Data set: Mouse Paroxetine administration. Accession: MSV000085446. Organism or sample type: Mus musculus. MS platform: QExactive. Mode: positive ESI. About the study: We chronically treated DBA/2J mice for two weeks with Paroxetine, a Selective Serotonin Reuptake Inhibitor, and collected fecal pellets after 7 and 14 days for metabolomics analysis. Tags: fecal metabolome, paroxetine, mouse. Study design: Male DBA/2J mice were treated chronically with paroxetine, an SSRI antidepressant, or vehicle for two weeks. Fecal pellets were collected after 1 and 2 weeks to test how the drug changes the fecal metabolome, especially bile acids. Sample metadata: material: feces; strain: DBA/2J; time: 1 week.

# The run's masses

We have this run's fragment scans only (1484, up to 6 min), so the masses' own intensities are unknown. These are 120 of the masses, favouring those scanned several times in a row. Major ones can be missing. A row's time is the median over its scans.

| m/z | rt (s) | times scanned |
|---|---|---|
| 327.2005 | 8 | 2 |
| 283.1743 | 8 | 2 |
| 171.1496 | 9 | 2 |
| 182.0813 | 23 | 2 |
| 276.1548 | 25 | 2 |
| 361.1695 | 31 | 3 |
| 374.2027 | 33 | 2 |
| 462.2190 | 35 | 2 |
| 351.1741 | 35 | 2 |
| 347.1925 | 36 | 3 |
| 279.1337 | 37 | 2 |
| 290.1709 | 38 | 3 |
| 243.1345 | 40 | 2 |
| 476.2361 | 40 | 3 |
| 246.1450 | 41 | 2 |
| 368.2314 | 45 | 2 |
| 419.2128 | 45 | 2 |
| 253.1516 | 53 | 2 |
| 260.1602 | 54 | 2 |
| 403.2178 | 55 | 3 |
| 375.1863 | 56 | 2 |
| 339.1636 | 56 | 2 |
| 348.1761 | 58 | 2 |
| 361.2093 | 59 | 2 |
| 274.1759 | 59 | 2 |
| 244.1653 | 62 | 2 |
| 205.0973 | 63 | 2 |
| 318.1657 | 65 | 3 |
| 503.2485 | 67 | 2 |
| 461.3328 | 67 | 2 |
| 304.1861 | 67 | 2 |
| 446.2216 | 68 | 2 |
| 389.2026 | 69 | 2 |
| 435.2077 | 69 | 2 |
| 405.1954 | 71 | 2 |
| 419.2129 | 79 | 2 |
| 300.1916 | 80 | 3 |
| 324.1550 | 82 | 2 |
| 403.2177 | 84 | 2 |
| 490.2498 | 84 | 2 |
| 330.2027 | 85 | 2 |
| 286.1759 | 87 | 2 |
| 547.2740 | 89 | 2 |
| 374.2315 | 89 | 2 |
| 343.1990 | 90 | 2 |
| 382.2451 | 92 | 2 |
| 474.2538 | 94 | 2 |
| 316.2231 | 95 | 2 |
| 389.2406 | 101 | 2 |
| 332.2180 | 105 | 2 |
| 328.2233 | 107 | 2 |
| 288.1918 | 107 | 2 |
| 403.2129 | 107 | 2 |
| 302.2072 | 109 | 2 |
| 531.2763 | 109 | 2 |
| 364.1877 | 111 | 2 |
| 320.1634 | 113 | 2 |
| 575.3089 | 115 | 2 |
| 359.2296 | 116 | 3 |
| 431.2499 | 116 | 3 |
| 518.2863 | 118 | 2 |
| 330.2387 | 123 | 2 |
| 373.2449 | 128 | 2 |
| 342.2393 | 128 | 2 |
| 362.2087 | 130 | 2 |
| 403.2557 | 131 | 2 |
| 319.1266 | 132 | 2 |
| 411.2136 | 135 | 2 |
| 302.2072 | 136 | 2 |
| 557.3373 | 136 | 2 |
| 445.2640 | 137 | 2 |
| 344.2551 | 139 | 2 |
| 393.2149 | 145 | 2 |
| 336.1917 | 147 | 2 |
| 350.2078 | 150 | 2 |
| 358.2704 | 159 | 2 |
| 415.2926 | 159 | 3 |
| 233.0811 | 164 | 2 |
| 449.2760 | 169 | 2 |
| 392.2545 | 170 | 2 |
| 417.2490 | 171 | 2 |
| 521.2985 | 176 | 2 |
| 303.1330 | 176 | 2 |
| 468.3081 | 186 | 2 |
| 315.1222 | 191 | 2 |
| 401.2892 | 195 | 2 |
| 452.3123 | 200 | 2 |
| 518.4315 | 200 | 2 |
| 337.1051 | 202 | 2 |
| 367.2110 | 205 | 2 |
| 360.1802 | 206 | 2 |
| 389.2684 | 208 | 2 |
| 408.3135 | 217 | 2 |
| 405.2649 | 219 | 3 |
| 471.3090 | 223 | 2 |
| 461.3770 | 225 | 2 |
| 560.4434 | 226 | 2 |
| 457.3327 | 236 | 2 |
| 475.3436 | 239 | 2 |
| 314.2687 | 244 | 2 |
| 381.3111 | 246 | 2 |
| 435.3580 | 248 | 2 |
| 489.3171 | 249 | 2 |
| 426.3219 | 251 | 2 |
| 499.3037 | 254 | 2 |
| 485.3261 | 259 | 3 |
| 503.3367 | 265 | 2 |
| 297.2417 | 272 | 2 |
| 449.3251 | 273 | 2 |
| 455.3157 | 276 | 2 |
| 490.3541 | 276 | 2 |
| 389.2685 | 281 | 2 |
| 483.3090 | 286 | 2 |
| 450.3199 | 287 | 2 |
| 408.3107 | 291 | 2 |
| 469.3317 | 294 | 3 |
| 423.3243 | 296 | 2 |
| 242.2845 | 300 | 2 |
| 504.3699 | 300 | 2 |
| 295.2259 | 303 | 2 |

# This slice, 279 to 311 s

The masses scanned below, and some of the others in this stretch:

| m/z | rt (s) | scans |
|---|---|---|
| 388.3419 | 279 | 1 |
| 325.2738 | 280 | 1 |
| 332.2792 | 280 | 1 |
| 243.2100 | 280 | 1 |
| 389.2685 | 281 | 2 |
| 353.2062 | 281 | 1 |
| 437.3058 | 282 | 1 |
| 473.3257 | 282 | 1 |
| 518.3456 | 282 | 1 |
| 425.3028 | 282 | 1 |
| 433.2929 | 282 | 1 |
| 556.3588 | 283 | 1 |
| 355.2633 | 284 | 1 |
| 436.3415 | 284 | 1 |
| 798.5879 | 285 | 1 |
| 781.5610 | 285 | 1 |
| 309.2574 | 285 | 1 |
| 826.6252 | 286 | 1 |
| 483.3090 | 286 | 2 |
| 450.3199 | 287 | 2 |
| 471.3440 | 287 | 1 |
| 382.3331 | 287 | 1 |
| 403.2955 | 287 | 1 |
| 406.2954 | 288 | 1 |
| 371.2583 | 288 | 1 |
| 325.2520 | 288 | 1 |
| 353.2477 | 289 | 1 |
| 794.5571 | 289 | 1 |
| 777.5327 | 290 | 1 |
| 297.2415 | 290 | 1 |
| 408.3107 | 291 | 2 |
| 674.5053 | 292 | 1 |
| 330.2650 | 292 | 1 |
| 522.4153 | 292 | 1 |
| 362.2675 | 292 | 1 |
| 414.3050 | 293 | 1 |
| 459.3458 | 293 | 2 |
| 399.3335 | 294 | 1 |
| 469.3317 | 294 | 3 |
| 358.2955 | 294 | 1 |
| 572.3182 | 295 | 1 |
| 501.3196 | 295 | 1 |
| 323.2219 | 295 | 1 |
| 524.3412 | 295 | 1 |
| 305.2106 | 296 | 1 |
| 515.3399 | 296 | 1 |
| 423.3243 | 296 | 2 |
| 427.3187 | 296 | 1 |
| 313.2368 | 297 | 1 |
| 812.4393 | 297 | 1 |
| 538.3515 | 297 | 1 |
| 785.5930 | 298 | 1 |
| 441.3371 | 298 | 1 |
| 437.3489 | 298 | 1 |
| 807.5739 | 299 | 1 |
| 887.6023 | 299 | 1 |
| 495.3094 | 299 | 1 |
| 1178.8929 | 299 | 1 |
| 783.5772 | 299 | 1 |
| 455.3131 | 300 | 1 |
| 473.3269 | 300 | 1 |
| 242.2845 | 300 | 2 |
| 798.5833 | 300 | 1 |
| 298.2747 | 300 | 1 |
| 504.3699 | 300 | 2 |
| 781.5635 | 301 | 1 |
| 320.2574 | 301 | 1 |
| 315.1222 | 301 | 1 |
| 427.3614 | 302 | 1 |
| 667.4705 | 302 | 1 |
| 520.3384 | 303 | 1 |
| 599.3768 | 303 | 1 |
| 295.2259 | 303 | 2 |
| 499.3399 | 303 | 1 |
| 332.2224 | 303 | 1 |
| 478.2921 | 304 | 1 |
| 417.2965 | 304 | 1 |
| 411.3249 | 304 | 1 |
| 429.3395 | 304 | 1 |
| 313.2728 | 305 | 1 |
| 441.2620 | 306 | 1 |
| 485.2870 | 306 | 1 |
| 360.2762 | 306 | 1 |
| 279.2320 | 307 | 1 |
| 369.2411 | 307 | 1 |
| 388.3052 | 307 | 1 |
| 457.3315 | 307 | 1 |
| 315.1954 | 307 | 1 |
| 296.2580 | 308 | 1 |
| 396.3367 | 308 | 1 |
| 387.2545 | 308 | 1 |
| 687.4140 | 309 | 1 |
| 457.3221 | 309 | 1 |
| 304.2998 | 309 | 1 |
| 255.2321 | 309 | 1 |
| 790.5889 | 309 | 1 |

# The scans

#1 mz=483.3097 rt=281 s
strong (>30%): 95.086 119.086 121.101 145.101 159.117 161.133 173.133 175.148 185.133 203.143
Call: Level 3: related to the [M+H]+ ion of a known compound, C#CCOC(=O)C1(C)CCC2(C)CCC3(C)C(=C2C1)CC(=O)C1C2(C)CCC(OC(C)=O)C(C)(C)C2CCC13C, with -C5H8 (-68.0626 Da). So [M+H]+ of C30H42O5. The link is tentative.
Peak assignments:
  95.086 C7H11+
  119.086 C9H11+
  121.101 C9H13+
  145.101 C11H13+
  159.117 C12H15+
  161.133 C12H17+
  173.133 C13H17+
  175.148 C13H19+
  185.133 C14H17+
  203.143 C14H19O+

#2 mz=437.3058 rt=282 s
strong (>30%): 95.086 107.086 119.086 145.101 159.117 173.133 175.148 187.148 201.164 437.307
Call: Ion formula C29H41O3+; adduct and structure open. (p = 1.00).
Peak assignments:
  95.086 C7H11+
  107.086 C8H11+
  119.086 C9H11+
  145.101 C11H13+
  159.117 C12H15+
  173.133 C13H17+
  175.148 C13H19+
  187.148 C14H19+
  201.164 C15H21+
  437.307 precursor

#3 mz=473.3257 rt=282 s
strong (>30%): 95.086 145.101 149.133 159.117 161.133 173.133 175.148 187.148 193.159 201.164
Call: Likely formula C29H44O5 ([M+H]+, ion C29H45O5+). (p = 0.91).
Peak assignments:
  95.086 C7H11+
  145.101 C11H13+
  149.133 C11H17+
  159.117 C12H15+
  161.133 C12H17+
  173.133 C13H17+
  175.148 C13H19+
  187.148 C14H19+
  193.159 C13H21O+
  201.164 C15H21+

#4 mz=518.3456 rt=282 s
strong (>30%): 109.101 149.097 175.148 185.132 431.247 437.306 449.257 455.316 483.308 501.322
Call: Ion formula C30H48NO6+; adduct and structure open. (p = 0.99).
Peak assignments:
  109.101 C8H13+
  149.097 C10H13O+
  175.148 C13H19+
  185.132 C14H17+
  437.306 C29H41O3+
  455.316 C29H43O4+ (loss of CH5NO2)
  501.322 C30H45O6+ (loss of NH3)

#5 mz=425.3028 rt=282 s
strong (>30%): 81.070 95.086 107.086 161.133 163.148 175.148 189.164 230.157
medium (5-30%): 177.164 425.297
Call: Ion formula C28H41O3+; adduct and structure open. (p = 1.00).
Peak assignments:
  81.070 C6H9+
  95.086 C7H11+
  107.086 C8H11+
  161.133 C12H17+
  163.148 C12H19+
  175.148 C13H19+
  177.164 C13H21+
  189.164 C14H21+

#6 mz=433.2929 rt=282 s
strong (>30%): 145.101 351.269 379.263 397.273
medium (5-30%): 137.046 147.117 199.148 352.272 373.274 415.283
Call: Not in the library, but it fragments like 12-Ketolithocholic acid (CC(CCC(=O)O)C1CCC2C3CCC4CC(O)CCC4(C)C3CC(=O)C12C) offset by +42.0106 = +C2H2O. Likely C26H40O5, observed as [M+H]+. Suggests an acetyl group added. Treat the relationship as a lead only.
Peak assignments:
  145.101 C11H13+
  147.117 C11H15+
  199.148 C15H19+
  351.269 C25H35O+
  373.274 C24H37O3+ (loss of C2H4O2)
  379.263 C26H35O2+ (loss of 3 H2O)
  397.273 C26H37O3+ (loss of 2 H2O)
  415.283 C26H39O4+ (loss of H2O)

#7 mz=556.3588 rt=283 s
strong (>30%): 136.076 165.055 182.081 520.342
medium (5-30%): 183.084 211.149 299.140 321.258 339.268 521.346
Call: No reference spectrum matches. No formula scored well. Small ions: 136.076 C8H10NO+. Commonly read as 136.076 (tyrosine immonium), though other structures fit.

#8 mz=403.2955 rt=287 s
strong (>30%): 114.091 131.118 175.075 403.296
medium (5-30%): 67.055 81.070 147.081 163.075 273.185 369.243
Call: Ion formula probably C24H39N2O3+. (p = 0.52).
Peak assignments:
  67.055 C5H7+
  81.070 C6H9+
  114.091 C6H12NO+
  131.118 C6H15N2O+
  147.081 C10H11O+
  163.075 C10H11O2+
  175.075 C11H11O2+
  273.185 C18H25O2+
  403.296 precursor

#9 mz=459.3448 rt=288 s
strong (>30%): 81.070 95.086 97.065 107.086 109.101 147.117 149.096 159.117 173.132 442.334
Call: Likely formula C29H46O4 ([M+H]+, ion C29H47O4+). (p = 0.76).
Peak assignments:
  81.070 C6H9+
  95.086 C7H11+
  97.065 C6H9O+
  107.086 C8H11+
  109.101 C8H13+
  147.117 C11H15+
  149.096 C10H13O+
  159.117 C12H15+
  173.132 C13H17+

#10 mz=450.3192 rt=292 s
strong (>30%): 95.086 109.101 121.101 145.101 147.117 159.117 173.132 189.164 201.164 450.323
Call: Appears at about the same time as scan 6, and the two masses fit one molecule, C26H40O5, as [M+H]+ there and [M+NH4]+ here. That would make the ion C26H44NO5+.
Peak assignments:
  95.086 C7H11+
  109.101 C8H13+
  121.101 C9H13+
  145.101 C11H13+
  147.117 C11H15+
  159.117 C12H15+
  173.132 C13H17+
  189.164 C14H21+
  201.164 C15H21+
  450.323 precursor

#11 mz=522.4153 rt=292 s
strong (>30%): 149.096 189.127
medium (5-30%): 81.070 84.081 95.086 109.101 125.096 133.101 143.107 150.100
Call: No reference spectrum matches. Formula candidates: C31H56NO5+ 0.90. Assuming C31H56NO5+: assigned product ions: 189.127 C13H17O+, 149.096 C10H13O+, 143.107 C8H15O2+, 133.101 C10H13+, 125.096 C8H13O+, 109.101 C8H13+, 95.086 C7H11+, 81.070 C6H9+.

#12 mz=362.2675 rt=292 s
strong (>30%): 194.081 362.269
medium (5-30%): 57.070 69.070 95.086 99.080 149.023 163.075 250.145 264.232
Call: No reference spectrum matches. Formula candidates: C22H36NO3+ 0.36. Small ions: 95.086 C7H11+, 69.070 C5H9+, 57.070 C4H9+.

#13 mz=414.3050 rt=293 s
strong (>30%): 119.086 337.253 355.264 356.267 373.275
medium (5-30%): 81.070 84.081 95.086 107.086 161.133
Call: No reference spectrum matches. No formula scored well. Small ions: 161.133 C12H17+, 119.086 C9H11+, 107.086 C8H11+, 95.086 C7H11+, 84.081 C5H10N+, 81.070 C6H9+. Commonly read as 84.081 (lysine or pipecolate immonium), though other structures fit.

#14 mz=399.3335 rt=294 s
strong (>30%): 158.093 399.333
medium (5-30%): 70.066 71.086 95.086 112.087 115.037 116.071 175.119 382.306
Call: Likely formula C21H42N4O3 ([M+H]+, ion C21H43N4O3+). (p = 0.91). Class: Carboxylic acids and derivatives.
Peak assignments:
  70.066 C4H8N+
  71.086 C5H11+
  95.086 C7H11+
  112.087 C5H10N3+
  116.071 C5H10NO2+
  158.093 C6H12N3O2+
  175.119 C6H15N4O2+
  382.306 C21H40N3O3+ (loss of NH3)
  399.333 precursor

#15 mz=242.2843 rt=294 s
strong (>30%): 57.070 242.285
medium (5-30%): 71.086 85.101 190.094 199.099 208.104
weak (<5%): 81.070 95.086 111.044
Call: Ion formula C16H36N+; adduct and structure open. (p = 1.00). Class: Organonitrogen compounds.
Peak assignments:
  57.070 C4H9+
  71.086 C5H11+
  85.101 C6H13+
  242.285 precursor

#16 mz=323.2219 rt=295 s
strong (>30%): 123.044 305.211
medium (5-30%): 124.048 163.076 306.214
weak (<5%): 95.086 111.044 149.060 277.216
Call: Ion formula C19H31O4+; adduct and structure open. (p = 1.00).
Peak assignments:
  123.044 C7H7O2+
  163.076 C10H11O2+
  305.211 C19H29O3+ (loss of H2O)

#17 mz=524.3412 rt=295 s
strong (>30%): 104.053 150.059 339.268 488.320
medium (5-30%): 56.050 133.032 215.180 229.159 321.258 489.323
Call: Likely formula C29H49NO5S ([M+H]+, ion C29H50NO5S+). (p = 0.96). Class: Steroids and steroid derivatives.
Ranked candidates for C29H49NO5S [M+H]+:
  Met-DCA, CSCCC(NC(=O)CCC(C)C1CCC2C3CCC4CC(O)CCC4(C)C3CC(O)C12C)C(=O)O (0.22)
  not listed (0.78)
Peak assignments:
  56.050 C3H6N+
  104.053 C4H10NS+
  133.032 C5H9O2S+
  150.059 C5H12NO2S+
  215.180 C16H23+
  229.159 C16H21O+
  339.268 C24H35O+
  488.320 C29H46NO3S+ (loss of 2 H2O)

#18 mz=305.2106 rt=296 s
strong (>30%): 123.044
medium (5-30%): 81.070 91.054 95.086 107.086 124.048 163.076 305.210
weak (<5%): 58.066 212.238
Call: Ion formula C19H29O3+; adduct and structure open. (p = 0.95). Class: Phenols.
Peak assignments:
  81.070 C6H9+
  91.054 C7H7+
  95.086 C7H11+
  107.086 C8H11+
  123.044 C7H7O2+
  163.076 C10H11O2+
  305.210 precursor

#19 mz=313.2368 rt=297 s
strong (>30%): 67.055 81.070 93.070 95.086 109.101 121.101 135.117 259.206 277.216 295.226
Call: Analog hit: FA 18:2;O3 | [M+H-H2O]+ | delta +2.0157 | +H2. Ion formula C18H33O4+. Most simply two more hydrogens (a reduced form), position undetermined. The link is tentative.
Peak assignments:
  67.055 C5H7+
  81.070 C6H9+
  93.070 C7H9+
  95.086 C7H11+
  109.101 C8H13+
  121.101 C9H13+
  135.117 C10H15+
  259.206 C18H27O+ (loss of 3 H2O)
  277.216 C18H29O2+ (loss of 2 H2O)
  295.226 C18H31O3+ (loss of H2O)

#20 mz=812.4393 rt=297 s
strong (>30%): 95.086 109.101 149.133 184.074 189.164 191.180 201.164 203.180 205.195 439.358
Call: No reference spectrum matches. No formula scored well. Small ions: 149.133 C11H17+, 109.101 C8H13+, 95.086 C7H11+.

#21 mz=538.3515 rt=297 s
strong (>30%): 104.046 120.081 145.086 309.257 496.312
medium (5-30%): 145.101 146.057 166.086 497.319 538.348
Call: Ion formula probably C33H48NO5+. The call may need more than this one scan. (p = 0.55).
Ranked candidates for C33H47NO5 [M+H]+:
  CC(CCC(=O)NC(Cc1ccccc1)C(=O)O)C1CCC2C3CCC4CC(=O)CCC4(C)C3CC(O)C12C (in silico) (0.10)
  7-oxophenylalaninolithocholic acid, CC(CCC(=O)NC(Cc1ccccc1)C(=O)O)C1CCC2C3C(=O)CC4CC(O)CCC4(C)C3CCC12C (0.03)
  not listed (0.87)
Peak assignments:
  145.086 C7H13O3+
  145.101 C11H13+
  166.086 C9H12NO2+
  309.257 C23H33+
  538.348 precursor

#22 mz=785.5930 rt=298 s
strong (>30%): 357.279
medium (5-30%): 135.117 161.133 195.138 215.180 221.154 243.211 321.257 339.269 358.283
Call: Ion formula C48H81O8+; adduct and structure open. (p = 1.00). Class: Steroids and steroid derivatives.
Peak assignments:
  135.117 C10H15+
  161.133 C12H17+
  195.138 C12H19O2+
  215.180 C16H23+
  221.154 C14H21O2+
  243.211 C18H27+
  321.257 C24H33+
  339.269 C24H35O+
  357.279 C24H37O2+

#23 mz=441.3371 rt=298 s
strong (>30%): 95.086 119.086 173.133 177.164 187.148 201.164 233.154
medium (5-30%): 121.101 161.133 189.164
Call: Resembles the [M+H-2H2O]+ spectrum of Obeticholic acid (CCC1C(O)C2C3CCC(C(C)CCC(=O)O)C3(C)CCC2C2(C)CCC(O)CC12, m/z 385.3101); the precursor differs by +C3H4O. That gives C29H45O3+. The link is tentative.
Peak assignments:
  95.086 C7H11+
  119.086 C9H11+
  121.101 C9H13+
  161.133 C12H17+
  173.133 C13H17+
  177.164 C13H21+
  187.148 C14H19+
  189.164 C14H21+
  201.164 C15H21+
  233.154 C15H21O2+

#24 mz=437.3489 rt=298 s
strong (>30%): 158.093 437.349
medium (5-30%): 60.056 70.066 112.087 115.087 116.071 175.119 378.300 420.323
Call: Likely formula C24H44N4O3 ([M+H]+, ion C24H45N4O3+). (p = 0.99). Class: Carboxylic acids and derivatives.
Peak assignments:
  70.066 C4H8N+
  112.087 C5H10N3+
  115.087 C5H11N2O+
  116.071 C5H10NO2+
  158.093 C6H12N3O2+
  175.119 C6H15N4O2+
  378.300 C23H40NO3+ (loss of CH5N3)
  420.323 C24H42N3O3+ (loss of NH3)
  437.349 precursor

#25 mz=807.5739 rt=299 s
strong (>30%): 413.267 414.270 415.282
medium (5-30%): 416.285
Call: Ion formula C48H80NaO8+; adduct and structure open. (p = 1.00). Class: Steroids and steroid derivatives.
Peak assignments:
  415.282 C24H40NaO4+

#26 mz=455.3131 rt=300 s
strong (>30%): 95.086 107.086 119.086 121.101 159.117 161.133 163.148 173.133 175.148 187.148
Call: Ion formula C29H43O4+; adduct and structure open. (p = 1.00).
Peak assignments:
  95.086 C7H11+
  107.086 C8H11+
  119.086 C9H11+
  121.101 C9H13+
  159.117 C12H15+
  161.133 C12H17+
  163.148 C12H19+
  173.133 C13H17+
  175.148 C13H19+
  187.148 C14H19+

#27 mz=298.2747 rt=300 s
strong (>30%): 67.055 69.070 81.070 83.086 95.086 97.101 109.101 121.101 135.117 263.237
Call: Ion formula C18H36NO2+; adduct and structure open. (p = 1.00).
Peak assignments:
  67.055 C5H7+
  69.070 C5H9+
  81.070 C6H9+
  83.086 C6H11+
  95.086 C7H11+
  97.101 C7H13+
  109.101 C8H13+
  121.101 C9H13+
  135.117 C10H15+
  263.237 C18H31O+ (loss of H2O + NH3)

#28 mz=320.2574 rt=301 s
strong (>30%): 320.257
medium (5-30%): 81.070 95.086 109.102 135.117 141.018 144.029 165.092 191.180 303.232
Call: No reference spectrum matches. No formula scored well. Precursor loses NH3 to 303.232. Small ions: 165.092 C10H13O2+, 135.117 C10H15+, 109.102 C8H13+, 95.086 C7H11+, 81.070 C6H9+.

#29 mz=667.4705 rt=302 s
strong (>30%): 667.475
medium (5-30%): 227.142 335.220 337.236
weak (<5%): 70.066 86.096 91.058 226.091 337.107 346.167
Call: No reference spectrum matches. No formula scored well. Small ions: 86.096 C5H12N+, 70.066 C4H8N+. Commonly read as 86.096 (leucine or isoleucine immonium), 70.066 (proline immonium), though other structures fit.

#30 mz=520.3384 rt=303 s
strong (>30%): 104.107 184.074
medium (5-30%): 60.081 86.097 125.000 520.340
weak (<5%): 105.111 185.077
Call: Lipid: LPC 18:2 (C26H50NO7P, [M+H]+).
Peak assignments:
  60.081 C3H10N+
  86.097 C5H12N+
  104.107 C5H14NO+
  125.000 C2H6O4P+
  184.074 C5H15NO4P+
  520.340 precursor

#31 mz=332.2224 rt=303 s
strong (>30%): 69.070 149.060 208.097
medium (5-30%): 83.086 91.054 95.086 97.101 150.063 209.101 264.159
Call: Ion formula probably C20H30NO3+. (p = 0.82).
Peak assignments:
  69.070 C5H9+
  83.086 C6H11+
  91.054 C7H7+
  95.086 C7H11+
  97.101 C7H13+
  149.060 C9H9O2+
  208.097 C11H14NO3+
  264.159 C15H22NO3+ (loss of C5H8)

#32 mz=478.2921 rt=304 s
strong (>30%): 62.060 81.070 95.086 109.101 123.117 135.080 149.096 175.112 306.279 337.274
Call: [M+H]+ of LPE 18:2, C23H44NO7P (rule-based lipid annotation).
Peak assignments:
  62.060 C2H8NO+
  81.070 C6H9+
  95.086 C7H11+
  109.101 C8H13+
  123.117 C9H15+
  135.080 C9H11O+
  149.096 C10H13O+
  175.112 C12H15O+
  306.279 C20H36NO+
  337.274 C21H37O3+

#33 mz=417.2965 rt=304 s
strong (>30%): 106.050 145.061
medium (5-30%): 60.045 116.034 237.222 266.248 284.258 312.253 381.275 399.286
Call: Likely formula C21H40N2O6 ([M+H]+, ion C21H41N2O6+). (p = 1.00). Class: Carboxylic acids and derivatives.
Ranked candidates for C21H40N2O6 [M+H]+:
  CCCCCCCCCCCCCC(O)CC(=O)NCC(=O)NC(CO)C(=O)O (in silico) (0.15)
  CC(C)CCCCCCCCCCC(O)CC(=O)NCC(=O)NC(CO)C(=O)O (in silico) (0.06)
  not listed (0.79)
Peak assignments:
  60.045 C2H6NO+
  106.050 C3H8NO3+
  116.034 C4H6NO3+
  145.061 C5H9N2O3+
  237.222 C16H29O+
  266.248 C17H32NO+
  284.258 C17H34NO2+
  312.253 C18H34NO3+
  381.275 C21H37N2O4+ (loss of 2 H2O)
  399.286 C21H39N2O5+ (loss of H2O)

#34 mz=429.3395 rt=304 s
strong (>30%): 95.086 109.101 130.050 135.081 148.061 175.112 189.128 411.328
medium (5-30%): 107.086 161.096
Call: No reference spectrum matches. No formula scored well. Precursor loses H2O to 411.328. Small ions: 135.081 C9H11O+, 130.050 C5H8NO3+, 109.101 C8H13+, 107.086 C8H11+, 95.086 C7H11+.

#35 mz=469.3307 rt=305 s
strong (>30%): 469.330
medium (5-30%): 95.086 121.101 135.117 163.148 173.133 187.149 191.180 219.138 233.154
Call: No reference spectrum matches. No formula scored well. Small ions: 173.133 C13H17+, 163.148 C12H19+, 135.117 C10H15+, 121.101 C9H13+, 95.086 C7H11+.

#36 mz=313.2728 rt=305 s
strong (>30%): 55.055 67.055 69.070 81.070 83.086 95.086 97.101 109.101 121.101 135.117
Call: Tentatively the lipid FA 18:1;O methyl ester (C19H36O3, [M+H]+). (p = 0.83).
Peak assignments:
  55.055 C4H7+
  67.055 C5H7+
  69.070 C5H9+
  81.070 C6H9+
  83.086 C6H11+
  95.086 C7H11+
  97.101 C7H13+
  109.101 C8H13+
  121.101 C9H13+
  135.117 C10H15+

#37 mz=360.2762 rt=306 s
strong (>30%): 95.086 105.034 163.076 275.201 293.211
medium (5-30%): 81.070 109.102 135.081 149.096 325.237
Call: Likely formula C19H34O5 ([M+NH4]+, ion C19H38NO5+). (p = 0.91).
Peak assignments:
  81.070 C6H9+
  95.086 C7H11+
  105.034 C7H5O+
  109.102 C8H13+
  135.081 C9H11O+
  149.096 C10H13O+
  163.076 C10H11O2+
  275.201 C18H27O2+
  293.211 C18H29O3+
  325.237 C19H33O4+ (loss of H2O + NH3)

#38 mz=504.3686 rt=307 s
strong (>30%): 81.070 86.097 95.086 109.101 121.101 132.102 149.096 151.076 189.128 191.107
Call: Likely formula C30H49NO5 ([M+H]+, ion C30H50NO5+). (p = 0.70).
Peak assignments:
  81.070 C6H9+
  86.097 C5H12N+
  95.086 C7H11+
  109.101 C8H13+
  121.101 C9H13+
  132.102 C6H14NO2+
  149.096 C10H13O+
  151.076 C9H11O2+
  189.128 C13H17O+
  191.107 C12H15O2+

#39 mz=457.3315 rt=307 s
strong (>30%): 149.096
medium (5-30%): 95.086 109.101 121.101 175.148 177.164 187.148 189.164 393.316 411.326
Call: Level 3: related to the [M+H]+ ion of Betulonic acid, C=C(C)C1CCC2(C(=O)O)CCC3(C)C(CCC4C5(C)CCC(=O)C(C)(C)C5CCC43C)C12, with +O -CH2 (+1.9793 Da). That gives C29H44O4 ([M+H]+). Treat the relationship as a lead only.
Peak assignments:
  95.086 C7H11+
  109.101 C8H13+
  121.101 C9H13+
  149.096 C10H13O+
  175.148 C13H19+
  177.164 C13H21+
  187.148 C14H19+
  189.164 C14H21+
  393.316 C28H41O+ (loss of CH2O2 + H2O)
  411.326 C28H43O2+ (loss of CH2O2)

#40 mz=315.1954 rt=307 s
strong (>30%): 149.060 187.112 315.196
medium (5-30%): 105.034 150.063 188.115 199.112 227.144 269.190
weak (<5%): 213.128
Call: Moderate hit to 1,4a-dimethyl-9-oxo-7-propan-2-yl-3,4,10,10a-tetrahydro-2H-phenanthrene-1-carboxylic acid, CC(C)c1ccc2c(c1)C(=O)CC1C(C)(C(=O)O)CCCC21C; C20H26O3 as [M+H]+. The formula is firmer than the structure. (Prenol lipids).
Peak assignments:
  187.112 C13H15O+
  199.112 C14H15O+
  213.128 C15H17O+
  227.144 C16H19O+ (loss of C4H8O2)
  269.190 C19H25O+ (loss of CH2O2)
  315.196 precursor

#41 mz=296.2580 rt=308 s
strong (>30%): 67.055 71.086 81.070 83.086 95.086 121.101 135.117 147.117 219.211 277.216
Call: Ion formula C18H34NO2+; adduct and structure open. (p = 0.99).
Peak assignments:
  67.055 C5H7+
  71.086 C5H11+
  81.070 C6H9+
  83.086 C6H11+
  95.086 C7H11+
  121.101 C9H13+
  135.117 C10H15+
  147.117 C11H15+
  219.211 C16H27+ (loss of C2H7NO2)

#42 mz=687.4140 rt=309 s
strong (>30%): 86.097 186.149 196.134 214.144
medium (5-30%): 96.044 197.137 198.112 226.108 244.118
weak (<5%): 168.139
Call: Likely formula C33H55N3O11 ([M+NH4]+, ion C33H59N4O11+). (p = 0.92). Class: Peptidomimetics.
Ranked candidates for C33H55N3O11 [M+NH4]+:
  CC(C)C1OC(=O)C(C(C)C)N(C)C(=O)C(C(C)C)OC(=O)C(C(C)C(=O)O)N(C)C(=O)C(C(C)C)OC(=O)C(C(C)C)N(C)C1=O (in silico) (0.20)
  CC(C)C1OC(=O)C(C(C)C)N(C)C(=O)C(C(C)C)OC(=O)C(C(C)C)N(C)C(=O)C(C(C)C(=O)O)OC(=O)C(C(C)C)N(C)C1=O (in silico) (0.03)
  not listed (0.77)
Peak assignments:
  86.097 C5H12N+
  96.044 C5H6NO+
  168.139 C10H18NO+
  186.149 C10H20NO2+
  196.134 C11H18NO2+
  198.112 C10H16NO3+
  214.144 C11H20NO3+
  226.108 C11H16NO4+
  244.118 C11H18NO5+

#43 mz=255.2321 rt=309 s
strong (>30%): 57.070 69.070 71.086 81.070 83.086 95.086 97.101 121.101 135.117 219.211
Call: Ion formula C16H31O2+; adduct and structure open. (p = 1.00). Class: Fatty Acyls.
Peak assignments:
  57.070 C4H9+
  69.070 C5H9+
  71.086 C5H11+
  81.070 C6H9+
  83.086 C6H11+
  95.086 C7H11+
  97.101 C7H13+
  121.101 C9H13+
  135.117 C10H15+
  219.211 C16H27+ (loss of 2 H2O)

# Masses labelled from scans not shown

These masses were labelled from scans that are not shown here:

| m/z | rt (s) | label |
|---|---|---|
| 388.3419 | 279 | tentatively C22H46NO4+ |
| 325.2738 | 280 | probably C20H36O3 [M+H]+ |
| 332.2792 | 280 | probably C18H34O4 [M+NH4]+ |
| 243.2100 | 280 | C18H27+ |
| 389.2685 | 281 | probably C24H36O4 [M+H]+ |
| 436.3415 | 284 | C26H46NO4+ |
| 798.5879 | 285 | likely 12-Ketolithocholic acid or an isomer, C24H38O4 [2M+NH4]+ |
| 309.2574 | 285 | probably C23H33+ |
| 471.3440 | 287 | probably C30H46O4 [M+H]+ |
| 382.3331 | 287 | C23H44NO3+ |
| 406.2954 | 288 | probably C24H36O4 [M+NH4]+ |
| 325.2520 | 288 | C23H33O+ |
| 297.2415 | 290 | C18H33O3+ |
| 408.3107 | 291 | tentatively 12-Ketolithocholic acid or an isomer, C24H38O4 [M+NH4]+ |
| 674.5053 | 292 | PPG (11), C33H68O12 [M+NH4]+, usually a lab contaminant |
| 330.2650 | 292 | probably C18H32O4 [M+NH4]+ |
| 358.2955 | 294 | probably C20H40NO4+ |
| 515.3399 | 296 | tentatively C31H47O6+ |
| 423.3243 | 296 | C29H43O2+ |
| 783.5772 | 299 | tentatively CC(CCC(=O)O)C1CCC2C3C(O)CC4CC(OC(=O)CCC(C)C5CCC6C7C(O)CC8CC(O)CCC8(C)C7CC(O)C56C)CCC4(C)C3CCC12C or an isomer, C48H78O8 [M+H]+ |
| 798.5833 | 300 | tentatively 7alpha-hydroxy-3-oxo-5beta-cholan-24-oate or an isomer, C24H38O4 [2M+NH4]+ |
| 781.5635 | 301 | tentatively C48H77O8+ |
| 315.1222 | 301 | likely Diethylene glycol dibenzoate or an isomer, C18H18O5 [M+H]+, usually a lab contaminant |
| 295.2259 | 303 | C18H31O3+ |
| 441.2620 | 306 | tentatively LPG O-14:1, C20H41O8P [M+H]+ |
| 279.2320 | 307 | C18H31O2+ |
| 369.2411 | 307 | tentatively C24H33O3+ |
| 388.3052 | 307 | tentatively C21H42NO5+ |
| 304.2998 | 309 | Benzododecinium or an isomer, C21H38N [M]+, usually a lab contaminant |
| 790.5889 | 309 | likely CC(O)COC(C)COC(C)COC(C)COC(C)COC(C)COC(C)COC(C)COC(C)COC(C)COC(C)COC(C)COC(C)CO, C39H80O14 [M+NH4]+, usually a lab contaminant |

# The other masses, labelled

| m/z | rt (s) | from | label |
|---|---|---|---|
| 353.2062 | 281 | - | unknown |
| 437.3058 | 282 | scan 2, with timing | probably [M+H-2H2O]+ of the molecule that gives 473.3257 (C29H44O5) |
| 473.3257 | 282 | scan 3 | probably C29H44O5 [M+H]+ |
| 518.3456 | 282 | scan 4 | C30H48NO6+ |
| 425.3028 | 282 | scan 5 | C28H41O3+ |
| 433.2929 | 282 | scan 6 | probably C26H40O5 [M+H]+ |
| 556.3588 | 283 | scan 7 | unknown |
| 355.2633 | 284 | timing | probably [M+H-2H2O]+ of the molecule that gives 798.5879 (likely 12-Ketolithocholic acid or an isomer) |
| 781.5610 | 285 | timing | probably [2M+H]+ of the molecule that gives 798.5879 (likely 12-Ketolithocholic acid or an isomer) |
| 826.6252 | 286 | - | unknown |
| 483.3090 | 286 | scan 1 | probably C30H42O5 [M+H]+ |
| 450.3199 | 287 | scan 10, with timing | probably [M+NH4]+ of the molecule that gives 433.2929 (C26H40O5) |
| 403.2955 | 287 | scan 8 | tentatively C24H39N2O3+ |
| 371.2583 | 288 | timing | probably [M+H-H2O]+ of the molecule that gives 406.2954 (C24H36O4) |
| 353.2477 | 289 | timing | probably [M+H-2H2O]+ of the molecule that gives 406.2954 (C24H36O4) |
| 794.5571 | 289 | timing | probably [2M+NH4]+ of the molecule that gives 406.2954 (C24H36O4) |
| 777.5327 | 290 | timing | probably [2M+H]+ of the molecule that gives 406.2954 (C24H36O4) |
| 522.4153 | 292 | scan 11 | unknown |
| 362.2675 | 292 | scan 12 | unknown |
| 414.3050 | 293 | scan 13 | unknown |
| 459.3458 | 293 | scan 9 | probably C29H46O4 [M+H]+ |
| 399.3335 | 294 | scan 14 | probably C21H42N4O3 [M+H]+ |
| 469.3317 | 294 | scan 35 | unknown |
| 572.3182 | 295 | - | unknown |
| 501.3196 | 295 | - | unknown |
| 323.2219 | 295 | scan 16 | C19H31O4+ |
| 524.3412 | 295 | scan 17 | probably C29H49NO5S [M+H]+ |
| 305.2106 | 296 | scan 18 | C19H29O3+ |
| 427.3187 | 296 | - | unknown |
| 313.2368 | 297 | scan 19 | C18H33O4+ |
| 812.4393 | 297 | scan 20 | unknown |
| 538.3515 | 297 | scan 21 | tentatively C33H48NO5+ |
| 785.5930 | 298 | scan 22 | C48H81O8+ |
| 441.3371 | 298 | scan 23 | C29H45O3+ |
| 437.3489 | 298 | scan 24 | probably C24H44N4O3 [M+H]+ |
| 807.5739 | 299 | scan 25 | C48H80NaO8+ |
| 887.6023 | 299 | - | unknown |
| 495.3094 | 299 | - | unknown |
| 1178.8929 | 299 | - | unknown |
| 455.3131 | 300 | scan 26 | C29H43O4+ |
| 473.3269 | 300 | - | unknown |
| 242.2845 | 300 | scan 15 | C16H36N+ |
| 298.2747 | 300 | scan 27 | C18H36NO2+ |
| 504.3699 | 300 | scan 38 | probably C30H49NO5 [M+H]+ |
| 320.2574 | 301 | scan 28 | unknown |
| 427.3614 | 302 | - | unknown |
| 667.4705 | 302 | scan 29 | unknown |
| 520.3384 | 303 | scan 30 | LPC 18:2, C26H50NO7P [M+H]+ |
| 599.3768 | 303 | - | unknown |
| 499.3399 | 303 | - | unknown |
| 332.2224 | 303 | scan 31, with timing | probably [M+NH4]+ of the molecule that gives 315.1954 (C20H26O3) |
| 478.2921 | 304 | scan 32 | LPE 18:2, C23H44NO7P [M+H]+ |
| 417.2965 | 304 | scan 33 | probably C21H40N2O6 [M+H]+ |
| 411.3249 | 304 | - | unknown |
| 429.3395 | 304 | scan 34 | unknown |
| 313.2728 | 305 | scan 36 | tentatively FA 18:1;O methyl ester, C19H36O3 [M+H]+ |
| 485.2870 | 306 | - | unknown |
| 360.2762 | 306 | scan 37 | probably C19H34O5 [M+NH4]+ |
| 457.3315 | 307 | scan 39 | probably C29H44O4 [M+H]+ |
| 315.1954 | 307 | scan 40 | tentatively 1,4a-dimethyl-9-oxo-7-propan-2-yl-3,4,10,10a-tetrahydro-2H-phenanthrene-1-carboxylic acid or an isomer, C20H26O3 [M+H]+ |
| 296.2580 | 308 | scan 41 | C18H34NO2+ |
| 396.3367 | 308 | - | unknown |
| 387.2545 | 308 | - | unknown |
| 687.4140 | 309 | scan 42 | probably C33H55N3O11 [M+NH4]+ |
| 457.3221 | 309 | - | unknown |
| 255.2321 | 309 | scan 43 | C16H31O2+ |

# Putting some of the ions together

- At 282 s, 2 masses probably come from one molecule, C29H44O5: 473.3257 [M+H]+ and 437.3058 [M+H-2H2O]+.
- At 282 s, 2 masses probably come from one molecule, C26H40O5: 433.2929 [M+H]+ and 450.3199 [M+NH4]+.
- At 285 s, 3 masses probably come from one molecule, likely 12-Ketolithocholic acid or an isomer (C24H38O4): 798.5879 [2M+NH4]+, 355.2633 [M+H-2H2O]+ and 781.5610 [2M+H]+.
- At 288 s, 5 masses probably come from one molecule, C24H36O4: 406.2954 [M+NH4]+, 371.2583 [M+H-H2O]+, 353.2477 [M+H-2H2O]+, 777.5327 [2M+H]+ and 794.5571 [2M+NH4]+.
- At 307 s, 2 masses probably come from one molecule, tentatively 1,4a-dimethyl-9-oxo-7-propan-2-yl-3,4,10,10a-tetrahydro-2H-phenanthrene-1-carboxylic acid or an isomer (C20H26O3): 315.1954 [M+H]+ and 332.2224 [M+NH4]+.